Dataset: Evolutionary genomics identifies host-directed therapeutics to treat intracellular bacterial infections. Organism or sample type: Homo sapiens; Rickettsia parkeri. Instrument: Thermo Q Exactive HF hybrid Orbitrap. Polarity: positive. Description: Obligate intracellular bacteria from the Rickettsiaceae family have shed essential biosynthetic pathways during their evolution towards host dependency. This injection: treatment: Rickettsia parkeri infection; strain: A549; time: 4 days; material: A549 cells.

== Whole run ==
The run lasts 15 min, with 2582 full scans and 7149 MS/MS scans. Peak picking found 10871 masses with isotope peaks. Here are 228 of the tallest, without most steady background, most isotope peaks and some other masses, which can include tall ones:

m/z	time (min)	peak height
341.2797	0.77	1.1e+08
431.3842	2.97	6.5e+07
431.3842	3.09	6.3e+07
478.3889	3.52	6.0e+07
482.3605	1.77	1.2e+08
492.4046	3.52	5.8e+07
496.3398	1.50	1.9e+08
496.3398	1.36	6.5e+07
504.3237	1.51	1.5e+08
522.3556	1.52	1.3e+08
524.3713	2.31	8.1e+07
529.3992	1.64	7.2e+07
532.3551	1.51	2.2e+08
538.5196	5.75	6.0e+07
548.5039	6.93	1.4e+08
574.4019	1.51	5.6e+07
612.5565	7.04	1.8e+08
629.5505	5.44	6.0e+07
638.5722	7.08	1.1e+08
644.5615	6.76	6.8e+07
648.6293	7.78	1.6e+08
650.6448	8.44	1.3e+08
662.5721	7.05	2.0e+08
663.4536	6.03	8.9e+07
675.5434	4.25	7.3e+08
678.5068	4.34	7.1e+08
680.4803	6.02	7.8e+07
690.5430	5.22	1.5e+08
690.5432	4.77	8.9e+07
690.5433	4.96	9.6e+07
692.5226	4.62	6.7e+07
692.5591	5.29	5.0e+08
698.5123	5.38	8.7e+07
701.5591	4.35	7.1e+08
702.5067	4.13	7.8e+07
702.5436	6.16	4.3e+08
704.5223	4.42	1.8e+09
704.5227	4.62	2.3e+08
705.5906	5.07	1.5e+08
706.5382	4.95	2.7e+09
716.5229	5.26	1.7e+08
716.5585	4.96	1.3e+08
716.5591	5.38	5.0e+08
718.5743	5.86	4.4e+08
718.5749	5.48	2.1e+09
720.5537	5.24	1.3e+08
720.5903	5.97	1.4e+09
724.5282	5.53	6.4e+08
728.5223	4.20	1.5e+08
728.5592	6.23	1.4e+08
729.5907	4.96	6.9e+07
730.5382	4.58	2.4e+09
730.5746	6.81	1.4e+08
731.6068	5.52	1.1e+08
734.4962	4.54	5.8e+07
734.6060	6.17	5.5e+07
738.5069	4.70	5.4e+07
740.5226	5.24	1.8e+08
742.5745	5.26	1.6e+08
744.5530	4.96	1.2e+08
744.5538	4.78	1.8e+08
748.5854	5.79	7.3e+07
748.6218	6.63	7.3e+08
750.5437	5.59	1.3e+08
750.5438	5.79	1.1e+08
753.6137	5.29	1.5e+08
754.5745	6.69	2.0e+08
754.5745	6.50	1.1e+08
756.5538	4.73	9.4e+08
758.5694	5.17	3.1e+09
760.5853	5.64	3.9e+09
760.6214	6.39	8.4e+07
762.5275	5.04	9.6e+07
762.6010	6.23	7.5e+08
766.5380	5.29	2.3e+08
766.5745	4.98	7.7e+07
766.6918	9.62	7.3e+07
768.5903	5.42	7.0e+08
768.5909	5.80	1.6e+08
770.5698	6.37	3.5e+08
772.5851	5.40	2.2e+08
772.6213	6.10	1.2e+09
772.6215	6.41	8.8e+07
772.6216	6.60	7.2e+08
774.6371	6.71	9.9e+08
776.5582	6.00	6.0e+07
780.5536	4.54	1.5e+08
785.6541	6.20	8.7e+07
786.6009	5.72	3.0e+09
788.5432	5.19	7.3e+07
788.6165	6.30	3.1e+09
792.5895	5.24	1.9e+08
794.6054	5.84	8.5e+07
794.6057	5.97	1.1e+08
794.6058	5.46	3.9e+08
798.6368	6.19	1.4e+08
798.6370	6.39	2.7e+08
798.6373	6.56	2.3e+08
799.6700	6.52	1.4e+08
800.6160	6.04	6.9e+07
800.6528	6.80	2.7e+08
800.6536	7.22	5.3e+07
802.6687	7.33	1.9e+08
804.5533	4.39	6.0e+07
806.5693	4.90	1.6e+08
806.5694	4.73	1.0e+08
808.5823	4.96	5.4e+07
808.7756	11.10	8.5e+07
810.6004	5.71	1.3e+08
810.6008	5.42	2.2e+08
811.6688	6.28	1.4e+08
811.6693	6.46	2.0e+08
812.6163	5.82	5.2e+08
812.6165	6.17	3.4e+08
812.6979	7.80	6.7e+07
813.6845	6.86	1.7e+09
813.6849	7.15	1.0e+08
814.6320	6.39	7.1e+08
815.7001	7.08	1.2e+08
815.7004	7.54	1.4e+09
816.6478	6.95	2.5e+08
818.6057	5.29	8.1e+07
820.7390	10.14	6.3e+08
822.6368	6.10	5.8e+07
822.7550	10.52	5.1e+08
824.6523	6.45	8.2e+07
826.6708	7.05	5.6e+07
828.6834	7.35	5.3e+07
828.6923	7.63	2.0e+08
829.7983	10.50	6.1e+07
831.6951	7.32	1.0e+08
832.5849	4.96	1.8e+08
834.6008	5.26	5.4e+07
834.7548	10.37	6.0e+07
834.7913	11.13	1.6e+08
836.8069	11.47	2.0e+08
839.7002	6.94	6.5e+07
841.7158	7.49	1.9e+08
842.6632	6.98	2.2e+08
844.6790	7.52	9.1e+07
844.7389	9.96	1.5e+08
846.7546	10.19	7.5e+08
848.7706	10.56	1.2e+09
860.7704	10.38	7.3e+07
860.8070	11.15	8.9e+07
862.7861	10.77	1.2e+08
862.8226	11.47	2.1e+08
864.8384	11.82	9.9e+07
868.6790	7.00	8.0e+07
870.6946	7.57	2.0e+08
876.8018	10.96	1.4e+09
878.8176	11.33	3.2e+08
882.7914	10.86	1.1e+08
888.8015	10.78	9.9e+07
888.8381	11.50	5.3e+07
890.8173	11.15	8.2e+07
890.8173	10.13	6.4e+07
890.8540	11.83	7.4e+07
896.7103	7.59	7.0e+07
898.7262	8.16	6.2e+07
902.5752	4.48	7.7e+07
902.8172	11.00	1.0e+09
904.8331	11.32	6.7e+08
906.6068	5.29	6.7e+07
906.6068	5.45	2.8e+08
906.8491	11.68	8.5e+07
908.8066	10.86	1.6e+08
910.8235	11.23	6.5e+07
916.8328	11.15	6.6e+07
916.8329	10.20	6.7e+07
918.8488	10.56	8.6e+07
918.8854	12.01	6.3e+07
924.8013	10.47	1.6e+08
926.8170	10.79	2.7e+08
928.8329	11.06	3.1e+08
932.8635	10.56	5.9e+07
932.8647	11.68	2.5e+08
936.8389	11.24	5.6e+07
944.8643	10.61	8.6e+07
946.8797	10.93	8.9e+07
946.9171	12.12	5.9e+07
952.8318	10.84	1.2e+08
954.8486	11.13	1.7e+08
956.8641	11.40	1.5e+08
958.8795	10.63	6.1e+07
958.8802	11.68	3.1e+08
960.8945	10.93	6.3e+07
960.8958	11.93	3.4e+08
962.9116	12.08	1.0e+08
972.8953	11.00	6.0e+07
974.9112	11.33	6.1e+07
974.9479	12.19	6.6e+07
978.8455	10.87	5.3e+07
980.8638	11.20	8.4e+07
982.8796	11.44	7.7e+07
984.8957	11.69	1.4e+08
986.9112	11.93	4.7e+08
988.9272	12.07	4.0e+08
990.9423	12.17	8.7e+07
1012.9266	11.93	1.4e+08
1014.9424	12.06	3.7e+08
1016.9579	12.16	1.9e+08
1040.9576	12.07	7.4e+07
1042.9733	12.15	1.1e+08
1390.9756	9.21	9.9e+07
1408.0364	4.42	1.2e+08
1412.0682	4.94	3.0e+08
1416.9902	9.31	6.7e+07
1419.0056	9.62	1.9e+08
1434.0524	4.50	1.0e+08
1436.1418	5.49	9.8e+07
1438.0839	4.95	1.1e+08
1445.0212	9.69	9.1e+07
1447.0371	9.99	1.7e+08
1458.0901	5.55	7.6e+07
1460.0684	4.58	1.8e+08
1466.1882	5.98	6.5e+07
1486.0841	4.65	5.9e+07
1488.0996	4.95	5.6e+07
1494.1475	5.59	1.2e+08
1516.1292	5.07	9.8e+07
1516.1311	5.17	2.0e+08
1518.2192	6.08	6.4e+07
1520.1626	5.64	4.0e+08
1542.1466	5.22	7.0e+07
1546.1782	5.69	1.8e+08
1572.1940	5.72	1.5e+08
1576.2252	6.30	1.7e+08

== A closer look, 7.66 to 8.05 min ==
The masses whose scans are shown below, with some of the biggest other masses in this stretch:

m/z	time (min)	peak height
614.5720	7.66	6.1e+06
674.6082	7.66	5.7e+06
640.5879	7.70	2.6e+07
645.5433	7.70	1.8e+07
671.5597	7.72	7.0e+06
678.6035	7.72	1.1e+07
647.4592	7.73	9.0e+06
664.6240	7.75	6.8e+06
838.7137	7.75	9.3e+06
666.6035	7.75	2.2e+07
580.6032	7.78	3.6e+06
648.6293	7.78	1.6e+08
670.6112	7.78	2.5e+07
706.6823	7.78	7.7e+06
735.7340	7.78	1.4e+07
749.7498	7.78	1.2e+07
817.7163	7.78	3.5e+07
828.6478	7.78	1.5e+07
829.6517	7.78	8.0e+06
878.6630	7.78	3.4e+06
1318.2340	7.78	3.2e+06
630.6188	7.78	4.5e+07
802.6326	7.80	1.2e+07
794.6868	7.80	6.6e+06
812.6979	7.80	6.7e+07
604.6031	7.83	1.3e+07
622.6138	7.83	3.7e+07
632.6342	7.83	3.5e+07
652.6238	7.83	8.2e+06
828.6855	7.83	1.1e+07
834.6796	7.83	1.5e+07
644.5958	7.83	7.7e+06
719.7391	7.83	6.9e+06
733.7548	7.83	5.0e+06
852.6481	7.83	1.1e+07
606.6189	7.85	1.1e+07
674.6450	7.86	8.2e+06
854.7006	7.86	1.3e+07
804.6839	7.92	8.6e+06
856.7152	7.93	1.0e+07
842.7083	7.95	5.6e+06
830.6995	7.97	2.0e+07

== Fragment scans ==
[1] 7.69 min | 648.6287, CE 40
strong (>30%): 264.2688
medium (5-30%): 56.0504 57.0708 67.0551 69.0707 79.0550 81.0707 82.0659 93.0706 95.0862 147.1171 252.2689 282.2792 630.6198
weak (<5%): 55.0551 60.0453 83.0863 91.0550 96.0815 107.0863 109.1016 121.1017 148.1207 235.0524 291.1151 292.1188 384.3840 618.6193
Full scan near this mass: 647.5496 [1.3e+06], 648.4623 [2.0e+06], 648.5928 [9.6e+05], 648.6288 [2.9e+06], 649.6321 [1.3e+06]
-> Fragments: 82.0659 C5H8N+, 57.0708 C4H9+, 56.0504 C3H6N+. Composition C42H82NO3+; not identified further. The spectrum may be mixed.

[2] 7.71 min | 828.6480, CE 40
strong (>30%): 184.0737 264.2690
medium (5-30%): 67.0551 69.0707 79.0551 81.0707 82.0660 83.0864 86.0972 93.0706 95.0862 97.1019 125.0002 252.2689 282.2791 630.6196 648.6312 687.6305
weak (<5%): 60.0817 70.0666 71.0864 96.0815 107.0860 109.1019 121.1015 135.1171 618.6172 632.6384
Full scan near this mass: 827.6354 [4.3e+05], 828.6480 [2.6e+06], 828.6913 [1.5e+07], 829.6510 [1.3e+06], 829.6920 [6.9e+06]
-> Fragments: 184.0737 C5H15NO4P+, 82.0660 C5H8N+. Best ion formula, uncertain: C47H91NO8P+. The spectrum may be mixed.

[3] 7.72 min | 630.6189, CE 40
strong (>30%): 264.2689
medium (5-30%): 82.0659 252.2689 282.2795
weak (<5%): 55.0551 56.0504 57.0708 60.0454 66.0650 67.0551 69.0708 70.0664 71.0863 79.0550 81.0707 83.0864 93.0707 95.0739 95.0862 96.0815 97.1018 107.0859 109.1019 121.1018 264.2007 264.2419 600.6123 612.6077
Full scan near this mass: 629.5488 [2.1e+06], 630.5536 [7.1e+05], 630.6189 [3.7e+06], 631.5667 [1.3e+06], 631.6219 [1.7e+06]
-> Appears at about the same time as scan 1, and together they fit one molecule, C42H81NO3, as [M+H]+ there and [M+H-H2O]+ here. That would make the ion C42H80NO2+.

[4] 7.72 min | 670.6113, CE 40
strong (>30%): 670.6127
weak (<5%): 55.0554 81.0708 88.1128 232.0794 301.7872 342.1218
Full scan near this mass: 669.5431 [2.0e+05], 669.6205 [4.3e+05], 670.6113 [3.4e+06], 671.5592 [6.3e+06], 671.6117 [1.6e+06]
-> Appears at about the same time as scan 1, and the two masses fit one molecule, C42H81NO3, as [M+H]+ there and [M+Na]+ here. [M+Na]+ of Cer 42:2;O2, C42H81NO3. This ion alone may not settle the call. (p = 0.92)

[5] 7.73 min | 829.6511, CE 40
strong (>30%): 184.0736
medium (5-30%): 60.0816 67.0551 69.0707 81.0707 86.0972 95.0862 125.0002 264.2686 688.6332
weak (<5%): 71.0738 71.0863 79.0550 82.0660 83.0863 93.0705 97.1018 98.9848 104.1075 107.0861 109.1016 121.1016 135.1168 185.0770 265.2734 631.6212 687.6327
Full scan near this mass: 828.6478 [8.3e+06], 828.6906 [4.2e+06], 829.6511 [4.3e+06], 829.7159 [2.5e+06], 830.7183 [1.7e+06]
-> Composition C47H91NO8P+; not identified further. (p = 0.96) Likely class: Glycerophospholipids. The selected precursor is its M+1 isotope peak.

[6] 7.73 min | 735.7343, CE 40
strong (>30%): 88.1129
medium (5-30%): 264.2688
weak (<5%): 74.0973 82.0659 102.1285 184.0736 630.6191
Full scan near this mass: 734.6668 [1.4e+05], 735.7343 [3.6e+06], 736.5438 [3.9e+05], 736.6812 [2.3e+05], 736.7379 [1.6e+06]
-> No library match. Ranked ion formulas (unconfirmed): C47H95N2O3+ 0.61. Top candidate: [M+H]+ of C47H94N2O3. By mass alone: 88.1129 C5H14N+.

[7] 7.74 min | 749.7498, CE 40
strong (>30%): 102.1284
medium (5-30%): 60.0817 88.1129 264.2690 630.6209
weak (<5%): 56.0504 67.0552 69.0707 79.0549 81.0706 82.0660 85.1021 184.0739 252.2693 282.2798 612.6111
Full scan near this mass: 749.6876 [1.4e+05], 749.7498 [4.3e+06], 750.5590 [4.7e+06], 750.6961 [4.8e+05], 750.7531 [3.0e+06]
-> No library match. Ranked ion formulas (unconfirmed): C48H97N2O3+ 0.49. By mass alone: 102.1284 C6H16N+, 88.1129 C5H14N+.

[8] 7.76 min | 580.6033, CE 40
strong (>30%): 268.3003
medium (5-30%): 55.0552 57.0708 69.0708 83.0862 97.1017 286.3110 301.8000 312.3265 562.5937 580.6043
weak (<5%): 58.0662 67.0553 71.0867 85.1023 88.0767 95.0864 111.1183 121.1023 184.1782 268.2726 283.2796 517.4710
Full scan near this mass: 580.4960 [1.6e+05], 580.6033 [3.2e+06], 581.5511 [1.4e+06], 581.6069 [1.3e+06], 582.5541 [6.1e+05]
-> Fragments: 69.0708 C5H9+, 57.0708 C4H9+. Composition C38H78NO2+; not identified further.

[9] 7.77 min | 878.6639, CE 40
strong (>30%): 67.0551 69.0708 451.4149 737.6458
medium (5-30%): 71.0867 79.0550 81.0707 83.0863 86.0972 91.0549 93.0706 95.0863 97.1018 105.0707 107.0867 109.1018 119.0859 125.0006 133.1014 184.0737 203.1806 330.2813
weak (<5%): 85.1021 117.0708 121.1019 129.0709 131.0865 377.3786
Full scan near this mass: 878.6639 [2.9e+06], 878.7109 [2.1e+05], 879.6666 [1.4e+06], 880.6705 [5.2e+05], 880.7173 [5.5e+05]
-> Composition C51H93NO8P+; not identified further. (p = 0.97) Likely class: Glycerophospholipids.

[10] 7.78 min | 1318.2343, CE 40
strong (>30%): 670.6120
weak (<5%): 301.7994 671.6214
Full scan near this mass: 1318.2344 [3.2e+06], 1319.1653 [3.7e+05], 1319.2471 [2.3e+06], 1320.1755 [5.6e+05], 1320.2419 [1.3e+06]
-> Appears at about the same time as scan 4, and together they fit one molecule, C42H81NO3, as [M+Na]+ there and [2M+Na]+ here. So this ion is probably C84H162N2NaO6+.

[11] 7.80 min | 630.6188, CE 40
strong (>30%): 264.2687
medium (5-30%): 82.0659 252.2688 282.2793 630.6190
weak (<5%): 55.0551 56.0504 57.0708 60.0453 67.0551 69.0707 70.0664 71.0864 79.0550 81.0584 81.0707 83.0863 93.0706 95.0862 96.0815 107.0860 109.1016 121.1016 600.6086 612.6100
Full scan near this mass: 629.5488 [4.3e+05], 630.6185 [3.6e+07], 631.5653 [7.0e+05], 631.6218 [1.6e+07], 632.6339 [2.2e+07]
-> Appears at about the same time as scan 1, and the two masses fit one molecule, C42H81NO3, as [M+H]+ there and [M+H-H2O]+ here. That would make the ion C42H80NO2+.

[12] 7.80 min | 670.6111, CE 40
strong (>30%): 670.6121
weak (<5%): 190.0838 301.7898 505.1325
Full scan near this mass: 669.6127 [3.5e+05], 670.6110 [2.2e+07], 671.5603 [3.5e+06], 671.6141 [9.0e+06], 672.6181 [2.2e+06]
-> Appears at about the same time as scan 1, and the two masses fit one molecule, C42H81NO3, as [M+H]+ there and [M+Na]+ here. So this ion is probably C42H81NNaO3+.

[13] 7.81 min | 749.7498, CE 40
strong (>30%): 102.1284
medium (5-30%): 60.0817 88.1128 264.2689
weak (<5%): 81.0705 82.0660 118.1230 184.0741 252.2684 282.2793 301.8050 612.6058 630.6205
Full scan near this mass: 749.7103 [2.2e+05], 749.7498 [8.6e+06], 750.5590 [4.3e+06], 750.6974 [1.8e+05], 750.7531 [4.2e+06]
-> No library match. Ranked ion formulas (unconfirmed): C48H97N2O3+ 0.71. Top candidate: [M+H]+ of C48H96N2O3. By mass alone: 102.1284 C6H16N+, 88.1128 C5H14N+, 60.0817 C3H10N+.

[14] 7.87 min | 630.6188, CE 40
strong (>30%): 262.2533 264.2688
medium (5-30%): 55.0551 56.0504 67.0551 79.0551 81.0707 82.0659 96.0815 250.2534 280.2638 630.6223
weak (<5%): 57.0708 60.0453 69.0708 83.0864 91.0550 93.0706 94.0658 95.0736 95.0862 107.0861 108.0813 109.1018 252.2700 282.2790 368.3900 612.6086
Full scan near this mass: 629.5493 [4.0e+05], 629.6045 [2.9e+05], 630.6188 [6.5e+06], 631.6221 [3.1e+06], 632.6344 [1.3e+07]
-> Elutes with scan 1, and the two masses fit one molecule, C42H81NO3, as [M+H]+ there and [M+H-H2O]+ here. So this ion is probably C42H80NO2+.

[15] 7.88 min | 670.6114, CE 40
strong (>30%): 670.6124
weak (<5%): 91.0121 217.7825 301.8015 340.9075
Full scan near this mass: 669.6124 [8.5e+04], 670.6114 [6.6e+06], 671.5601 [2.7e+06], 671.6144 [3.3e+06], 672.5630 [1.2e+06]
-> Comes out with scan 1, and together they fit one molecule, C42H81NO3, as [M+H]+ there and [M+Na]+ here. That would make the ion C42H81NNaO3+.

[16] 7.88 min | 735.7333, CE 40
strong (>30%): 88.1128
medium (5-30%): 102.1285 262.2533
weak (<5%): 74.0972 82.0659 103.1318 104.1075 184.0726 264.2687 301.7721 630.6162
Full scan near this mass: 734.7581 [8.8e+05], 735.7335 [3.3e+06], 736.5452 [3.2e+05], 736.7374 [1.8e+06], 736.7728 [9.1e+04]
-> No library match. Ranked ion formulas (unconfirmed): C47H95N2O3+ 0.56. Top candidate: [M+H]+ of C47H94N2O3. Assuming C47H95N2O3+: fragments: 102.1285 C6H16N+, 88.1128 C5H14N+.

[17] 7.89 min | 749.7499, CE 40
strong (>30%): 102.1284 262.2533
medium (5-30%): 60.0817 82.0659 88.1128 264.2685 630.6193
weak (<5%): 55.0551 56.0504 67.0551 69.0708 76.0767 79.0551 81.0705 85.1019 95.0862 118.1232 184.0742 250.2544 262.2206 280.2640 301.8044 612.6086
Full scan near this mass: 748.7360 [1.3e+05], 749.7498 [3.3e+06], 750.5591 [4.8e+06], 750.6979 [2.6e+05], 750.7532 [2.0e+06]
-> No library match. Formula: undetermined. By mass alone: 102.1284 C6H16N+, 88.1128 C5H14N+, 82.0659 C5H8N+, 60.0817 C3H10N+.

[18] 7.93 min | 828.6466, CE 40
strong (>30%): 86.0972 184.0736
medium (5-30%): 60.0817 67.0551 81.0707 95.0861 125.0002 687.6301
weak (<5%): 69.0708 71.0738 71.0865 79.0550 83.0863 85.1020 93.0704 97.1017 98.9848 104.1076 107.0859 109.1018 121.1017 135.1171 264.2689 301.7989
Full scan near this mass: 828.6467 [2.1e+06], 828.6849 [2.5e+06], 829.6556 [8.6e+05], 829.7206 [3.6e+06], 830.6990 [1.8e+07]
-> Composition C47H91NO8P+; not identified further. (p = 0.99) Likely class: Glycerophospholipids.

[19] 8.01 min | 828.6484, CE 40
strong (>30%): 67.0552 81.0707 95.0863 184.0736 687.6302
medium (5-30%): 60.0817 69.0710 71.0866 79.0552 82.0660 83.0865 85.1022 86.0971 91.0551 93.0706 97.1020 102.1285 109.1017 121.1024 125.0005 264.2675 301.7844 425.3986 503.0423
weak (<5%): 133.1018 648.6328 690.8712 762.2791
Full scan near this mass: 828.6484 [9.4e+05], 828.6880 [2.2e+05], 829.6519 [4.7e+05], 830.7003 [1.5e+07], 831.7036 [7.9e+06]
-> Fragment formulas: 184.0736 C5H15NO4P+, 95.0863 C7H11+, 81.0707 C6H9+, 67.0552 C5H7+. Composition C47H91NO8P+; not identified further. (p = 0.99) Likely class: Glycerophospholipids.

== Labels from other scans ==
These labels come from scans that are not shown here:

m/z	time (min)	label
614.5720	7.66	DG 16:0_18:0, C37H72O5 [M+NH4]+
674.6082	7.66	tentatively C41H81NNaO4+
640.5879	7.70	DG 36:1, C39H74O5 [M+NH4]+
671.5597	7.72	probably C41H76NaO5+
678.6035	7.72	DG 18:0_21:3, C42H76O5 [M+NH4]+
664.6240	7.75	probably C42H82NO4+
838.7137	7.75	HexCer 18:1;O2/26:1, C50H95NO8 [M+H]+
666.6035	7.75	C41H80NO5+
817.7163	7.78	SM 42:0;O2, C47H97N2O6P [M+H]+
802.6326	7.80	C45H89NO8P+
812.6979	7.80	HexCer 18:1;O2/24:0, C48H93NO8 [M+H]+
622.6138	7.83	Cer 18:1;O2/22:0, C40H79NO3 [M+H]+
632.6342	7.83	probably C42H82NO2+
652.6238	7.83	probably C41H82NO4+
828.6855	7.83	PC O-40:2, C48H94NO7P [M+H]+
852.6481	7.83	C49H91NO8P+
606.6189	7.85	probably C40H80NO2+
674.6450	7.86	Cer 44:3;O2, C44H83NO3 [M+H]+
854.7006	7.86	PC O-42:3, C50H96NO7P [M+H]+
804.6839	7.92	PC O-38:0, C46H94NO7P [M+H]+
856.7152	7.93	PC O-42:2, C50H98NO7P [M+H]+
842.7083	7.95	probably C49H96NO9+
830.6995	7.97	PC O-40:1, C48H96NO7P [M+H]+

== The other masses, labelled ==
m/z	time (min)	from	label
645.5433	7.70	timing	probably [M+Na]+ of the molecule that gives 640.5879 (DG 36:1)
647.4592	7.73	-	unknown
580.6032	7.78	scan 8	probably C38H78NO2+
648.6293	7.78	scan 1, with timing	probably [M+H]+ of the molecule that gives 670.6112 (likely Cer 42:2;O2)
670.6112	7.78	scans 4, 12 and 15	likely Cer 42:2;O2, C42H81NO3 [M+Na]+
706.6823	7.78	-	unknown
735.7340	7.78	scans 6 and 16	unknown
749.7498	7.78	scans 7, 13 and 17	unknown
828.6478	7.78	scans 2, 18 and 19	tentatively C47H91NO8P+ (the spectrum may be mixed)
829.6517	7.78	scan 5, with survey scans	probably an isotope peak of 828.6478
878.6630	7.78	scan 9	C51H93NO8P+
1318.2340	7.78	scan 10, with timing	probably [2M+Na]+ of the molecule that gives 670.6112 (likely Cer 42:2;O2)
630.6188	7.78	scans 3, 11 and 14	probably C42H80NO2+
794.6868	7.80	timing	probably [M+H-H2O]+ of the molecule that gives 812.6979 (HexCer 18:1;O2/24:0)
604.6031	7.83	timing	probably [M+H-H2O]+ of the molecule that gives 622.6138 (Cer 18:1;O2/22:0)
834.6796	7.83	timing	probably [M+Na]+ of the molecule that gives 812.6979 (HexCer 18:1;O2/24:0)
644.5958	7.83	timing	probably [M+Na]+ of the molecule that gives 622.6138 (Cer 18:1;O2/22:0)
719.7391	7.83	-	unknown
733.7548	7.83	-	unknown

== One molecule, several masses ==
- At 7.70 min, 2 masses probably come from one molecule, DG 36:1 (C39H74O5): 640.5879 [M+NH4]+ and 645.5433 [M+Na]+.
- At 7.78 min, 3 masses probably come from one molecule, likely Cer 42:2;O2 (C42H81NO3): 670.6112 [M+Na]+, 648.6293 [M+H]+ and 1318.2340 [2M+Na]+.
- At 7.80 min, 3 masses probably come from one molecule, HexCer 18:1;O2/24:0 (C48H93NO8): 812.6979 [M+H]+, 834.6796 [M+Na]+ and 794.6868 [M+H-H2O]+.
- At 7.83 min, 3 masses probably come from one molecule, Cer 18:1;O2/22:0 (C40H79NO3): 622.6138 [M+H]+, 644.5958 [M+Na]+ and 604.6031 [M+H-H2O]+.